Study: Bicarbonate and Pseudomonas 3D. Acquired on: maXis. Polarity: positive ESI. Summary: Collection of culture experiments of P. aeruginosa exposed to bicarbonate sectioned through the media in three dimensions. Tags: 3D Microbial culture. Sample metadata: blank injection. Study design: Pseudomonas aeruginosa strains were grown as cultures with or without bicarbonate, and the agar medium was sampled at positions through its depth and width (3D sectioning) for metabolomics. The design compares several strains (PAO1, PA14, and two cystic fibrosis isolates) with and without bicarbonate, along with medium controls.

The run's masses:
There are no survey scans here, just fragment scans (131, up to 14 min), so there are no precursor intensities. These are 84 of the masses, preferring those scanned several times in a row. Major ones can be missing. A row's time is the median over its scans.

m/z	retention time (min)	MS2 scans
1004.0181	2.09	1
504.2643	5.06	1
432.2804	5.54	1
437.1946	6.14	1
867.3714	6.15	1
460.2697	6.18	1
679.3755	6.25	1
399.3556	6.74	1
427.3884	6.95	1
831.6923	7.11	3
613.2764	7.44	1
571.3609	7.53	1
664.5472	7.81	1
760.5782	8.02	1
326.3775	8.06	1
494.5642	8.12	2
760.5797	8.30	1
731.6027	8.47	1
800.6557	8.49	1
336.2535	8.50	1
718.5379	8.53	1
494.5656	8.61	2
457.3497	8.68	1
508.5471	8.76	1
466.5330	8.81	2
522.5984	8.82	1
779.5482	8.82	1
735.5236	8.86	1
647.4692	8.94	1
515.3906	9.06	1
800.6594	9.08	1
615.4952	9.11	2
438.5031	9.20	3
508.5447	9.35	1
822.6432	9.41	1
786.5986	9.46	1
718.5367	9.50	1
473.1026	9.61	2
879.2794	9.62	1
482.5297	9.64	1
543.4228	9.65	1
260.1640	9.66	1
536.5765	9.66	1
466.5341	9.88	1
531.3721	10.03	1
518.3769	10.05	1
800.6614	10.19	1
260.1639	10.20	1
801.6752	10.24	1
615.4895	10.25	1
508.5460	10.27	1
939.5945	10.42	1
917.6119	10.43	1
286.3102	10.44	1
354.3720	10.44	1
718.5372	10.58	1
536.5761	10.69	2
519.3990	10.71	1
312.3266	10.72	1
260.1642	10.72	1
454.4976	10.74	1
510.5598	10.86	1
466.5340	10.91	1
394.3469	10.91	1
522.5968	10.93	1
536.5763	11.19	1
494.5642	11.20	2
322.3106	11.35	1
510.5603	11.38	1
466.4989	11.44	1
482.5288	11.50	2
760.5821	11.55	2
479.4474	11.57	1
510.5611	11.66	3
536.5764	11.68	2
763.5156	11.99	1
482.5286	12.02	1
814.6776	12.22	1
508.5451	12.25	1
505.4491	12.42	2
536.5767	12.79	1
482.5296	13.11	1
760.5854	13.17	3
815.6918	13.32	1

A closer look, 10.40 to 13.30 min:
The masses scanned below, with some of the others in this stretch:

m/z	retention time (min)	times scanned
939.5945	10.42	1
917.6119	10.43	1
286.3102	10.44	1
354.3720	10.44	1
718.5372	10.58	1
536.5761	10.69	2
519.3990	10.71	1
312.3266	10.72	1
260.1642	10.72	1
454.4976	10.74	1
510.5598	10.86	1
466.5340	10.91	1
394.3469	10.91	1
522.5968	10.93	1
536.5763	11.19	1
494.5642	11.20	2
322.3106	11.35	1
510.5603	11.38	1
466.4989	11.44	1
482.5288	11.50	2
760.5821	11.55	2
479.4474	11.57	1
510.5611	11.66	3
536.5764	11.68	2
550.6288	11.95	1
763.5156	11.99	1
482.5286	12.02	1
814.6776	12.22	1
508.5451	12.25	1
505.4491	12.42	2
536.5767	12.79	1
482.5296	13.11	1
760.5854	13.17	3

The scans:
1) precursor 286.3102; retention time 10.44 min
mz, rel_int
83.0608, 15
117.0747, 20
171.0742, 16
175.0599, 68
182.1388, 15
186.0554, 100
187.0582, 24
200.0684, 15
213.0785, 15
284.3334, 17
Ion formula probably C18H40NO+. Some main peaks are unassigned, so the spectrum may be mixed.

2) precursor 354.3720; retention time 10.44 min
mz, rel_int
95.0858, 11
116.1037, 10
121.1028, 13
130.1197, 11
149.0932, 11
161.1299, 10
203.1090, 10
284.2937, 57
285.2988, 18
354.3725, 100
Ion formula C23H48NO+; adduct and structure open. A better scan would help confirm this.

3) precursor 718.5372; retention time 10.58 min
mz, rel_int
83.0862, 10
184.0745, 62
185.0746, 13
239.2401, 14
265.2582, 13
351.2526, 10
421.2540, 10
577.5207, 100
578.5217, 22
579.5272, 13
Ion formula C39H77NO8P+; adduct and structure open. Class: Glycerophospholipids.

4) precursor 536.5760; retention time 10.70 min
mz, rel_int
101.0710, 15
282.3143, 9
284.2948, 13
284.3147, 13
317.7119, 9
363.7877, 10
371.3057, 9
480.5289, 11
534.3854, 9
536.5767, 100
Ion formula probably C36H74NO+. A better scan would help confirm this.

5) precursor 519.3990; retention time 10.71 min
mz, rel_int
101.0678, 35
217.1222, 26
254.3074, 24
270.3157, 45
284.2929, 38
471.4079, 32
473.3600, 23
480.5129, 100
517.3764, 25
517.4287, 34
No confident formula. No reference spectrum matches.

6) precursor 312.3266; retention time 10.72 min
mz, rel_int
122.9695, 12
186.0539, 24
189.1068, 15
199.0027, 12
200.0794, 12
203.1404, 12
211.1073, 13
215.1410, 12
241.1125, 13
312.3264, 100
Ion formula probably C20H42NO+. A better scan would help confirm this. Some main peaks are unassigned, so the spectrum may be mixed.

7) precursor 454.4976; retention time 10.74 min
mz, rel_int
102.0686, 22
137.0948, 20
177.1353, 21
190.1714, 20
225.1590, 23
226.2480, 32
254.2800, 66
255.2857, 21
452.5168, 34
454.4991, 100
Ion formula probably C30H64NO+. A better scan would help confirm this. Some main peaks are unassigned, so the spectrum may be mixed.

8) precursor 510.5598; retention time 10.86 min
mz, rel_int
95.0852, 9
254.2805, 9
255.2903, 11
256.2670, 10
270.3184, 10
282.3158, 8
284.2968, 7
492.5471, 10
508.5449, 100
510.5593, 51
Ion formula probably C34H72NO+.

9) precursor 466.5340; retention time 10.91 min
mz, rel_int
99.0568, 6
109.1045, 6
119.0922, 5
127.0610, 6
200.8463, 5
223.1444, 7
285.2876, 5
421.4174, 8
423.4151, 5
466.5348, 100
Ion formula probably C32H68N+. A better scan would help confirm this.

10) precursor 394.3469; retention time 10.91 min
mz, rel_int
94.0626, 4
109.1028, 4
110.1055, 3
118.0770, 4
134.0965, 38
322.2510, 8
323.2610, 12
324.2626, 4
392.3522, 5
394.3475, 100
[M+H]+ of C28H43N, probably DODPA, CC(C)(C)CC(C)(C)c1ccc(Nc2ccc(C(C)(C)CC(C)(C)C)cc2)cc1. Class: Benzene and substituted derivatives.
Candidates for C28H43N [M+H]+, with the chance of each:
  DODPA, CC(C)(C)CC(C)(C)c1ccc(Nc2ccc(C(C)(C)CC(C)(C)C)cc2)cc1 0.82
  not listed 0.18

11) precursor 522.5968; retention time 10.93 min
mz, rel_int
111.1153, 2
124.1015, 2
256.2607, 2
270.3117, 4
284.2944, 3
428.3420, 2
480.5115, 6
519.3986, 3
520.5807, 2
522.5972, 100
Ion formula probably C36H76N+.

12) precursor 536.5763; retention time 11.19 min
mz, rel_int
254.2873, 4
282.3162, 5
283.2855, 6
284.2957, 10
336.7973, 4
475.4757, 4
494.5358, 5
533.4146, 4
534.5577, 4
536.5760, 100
Ion formula probably C36H74NO+.

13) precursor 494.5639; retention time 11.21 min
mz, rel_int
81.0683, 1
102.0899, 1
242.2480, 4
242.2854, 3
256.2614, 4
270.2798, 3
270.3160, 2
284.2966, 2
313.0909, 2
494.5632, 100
Ion formula probably C34H72N+. A better scan would help confirm this.

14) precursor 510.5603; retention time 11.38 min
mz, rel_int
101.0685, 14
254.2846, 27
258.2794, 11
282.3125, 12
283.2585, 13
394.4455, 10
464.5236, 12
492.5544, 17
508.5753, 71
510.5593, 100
Ion formula probably C34H72NO+. A better scan would help confirm this.

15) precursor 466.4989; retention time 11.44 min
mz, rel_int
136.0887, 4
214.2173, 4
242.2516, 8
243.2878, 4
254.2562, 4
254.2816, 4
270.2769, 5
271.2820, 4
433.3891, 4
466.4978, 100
Ion formula probably C31H64NO+. A better scan would help confirm this.

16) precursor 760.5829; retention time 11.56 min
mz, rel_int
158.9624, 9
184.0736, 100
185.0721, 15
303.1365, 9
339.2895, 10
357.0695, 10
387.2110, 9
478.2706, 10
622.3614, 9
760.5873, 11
PC 34:1, C42H82NO8P, [M+H]+; phosphatidylcholine by its class-specific fragments. Sum composition; the individual chains are not resolved.

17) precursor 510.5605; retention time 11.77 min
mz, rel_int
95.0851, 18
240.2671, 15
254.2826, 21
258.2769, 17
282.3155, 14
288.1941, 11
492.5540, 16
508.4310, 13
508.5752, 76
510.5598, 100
Ion formula probably C34H72NO+. A better scan would help confirm this.

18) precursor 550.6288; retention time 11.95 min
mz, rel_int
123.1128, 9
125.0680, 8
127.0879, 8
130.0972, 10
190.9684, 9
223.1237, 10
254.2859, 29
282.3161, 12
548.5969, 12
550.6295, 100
Ion formula probably C38H80N+.

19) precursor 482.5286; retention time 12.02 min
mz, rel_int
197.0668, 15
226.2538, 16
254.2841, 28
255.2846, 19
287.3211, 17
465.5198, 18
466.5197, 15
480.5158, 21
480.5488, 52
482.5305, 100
Ion formula C32H68NO+; adduct and structure open. A better scan would help confirm this. Some main peaks are unassigned, so the spectrum may be mixed.

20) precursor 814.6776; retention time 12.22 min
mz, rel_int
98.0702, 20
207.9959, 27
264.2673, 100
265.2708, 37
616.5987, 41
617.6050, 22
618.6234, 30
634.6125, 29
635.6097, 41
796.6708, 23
Neutral losses: C6H12O6 to 634.6125. Likely formula C47H91NO9 ([M+H]+, ion C47H92NO9+).

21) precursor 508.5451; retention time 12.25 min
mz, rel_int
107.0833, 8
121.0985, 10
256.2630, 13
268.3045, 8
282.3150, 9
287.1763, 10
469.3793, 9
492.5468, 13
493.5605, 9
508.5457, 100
Ion formula probably C34H70NO+.

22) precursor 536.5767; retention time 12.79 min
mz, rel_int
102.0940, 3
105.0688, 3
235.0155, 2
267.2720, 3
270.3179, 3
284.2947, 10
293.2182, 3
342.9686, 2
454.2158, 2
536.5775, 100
Ion formula probably C36H74NO+.

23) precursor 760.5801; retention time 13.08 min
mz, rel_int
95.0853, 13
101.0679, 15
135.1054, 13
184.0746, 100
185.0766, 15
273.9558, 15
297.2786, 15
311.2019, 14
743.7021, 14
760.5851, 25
Ion formula C42H83NO8P+; adduct and structure open. A better scan would help confirm this.

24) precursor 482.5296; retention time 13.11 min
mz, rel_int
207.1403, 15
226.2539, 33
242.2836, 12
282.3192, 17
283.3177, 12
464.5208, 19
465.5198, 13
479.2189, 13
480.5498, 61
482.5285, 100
Neutral losses: H2O to 464.5208. Ion formula C32H68NO+; adduct and structure open. A better scan would help confirm this.

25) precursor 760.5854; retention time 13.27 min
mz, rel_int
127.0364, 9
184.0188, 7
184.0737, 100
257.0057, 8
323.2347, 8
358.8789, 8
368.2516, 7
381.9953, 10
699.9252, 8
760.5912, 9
Ion formula C42H83NO8P+; adduct and structure open. Class: Glycerophospholipids.

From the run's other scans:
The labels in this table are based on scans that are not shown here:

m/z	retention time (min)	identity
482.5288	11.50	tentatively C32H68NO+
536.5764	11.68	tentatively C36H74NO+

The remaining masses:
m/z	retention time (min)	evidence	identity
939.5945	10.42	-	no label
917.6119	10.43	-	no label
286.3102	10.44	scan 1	tentatively C18H40NO+ (the spectrum may be mixed)
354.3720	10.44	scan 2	probably C23H48NO+
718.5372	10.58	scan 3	C39H77NO8P+
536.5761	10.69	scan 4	tentatively C36H74NO+
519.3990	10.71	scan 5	no label
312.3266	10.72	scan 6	tentatively C20H42NO+ (the spectrum may be mixed)
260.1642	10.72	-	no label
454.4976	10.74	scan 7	tentatively C30H64NO+ (the spectrum may be mixed)
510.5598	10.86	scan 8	tentatively C34H72NO+
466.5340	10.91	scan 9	tentatively C32H68N+
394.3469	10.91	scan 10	likely DODPA, C28H43N [M+H]+, usually a lab contaminant
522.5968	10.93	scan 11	tentatively C36H76N+
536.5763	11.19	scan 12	tentatively C36H74NO+
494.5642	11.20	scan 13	tentatively C34H72N+
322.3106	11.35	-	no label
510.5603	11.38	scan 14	tentatively C34H72NO+
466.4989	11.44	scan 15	tentatively C31H64NO+
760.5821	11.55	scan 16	PC 34:1, C42H82NO8P [M+H]+
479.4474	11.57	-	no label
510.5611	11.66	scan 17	tentatively C34H72NO+
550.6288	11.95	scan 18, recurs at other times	tentatively C38H80N+ (perhaps background, or a peak's tail)
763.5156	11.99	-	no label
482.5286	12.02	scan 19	probably C32H68NO+ (the spectrum may be mixed)
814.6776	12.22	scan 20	probably C47H91NO9 [M+H]+
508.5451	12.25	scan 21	tentatively C34H70NO+
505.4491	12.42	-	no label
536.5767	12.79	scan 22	tentatively C36H74NO+
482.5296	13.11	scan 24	probably C32H68NO+
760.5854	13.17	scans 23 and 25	probably C42H83NO8P+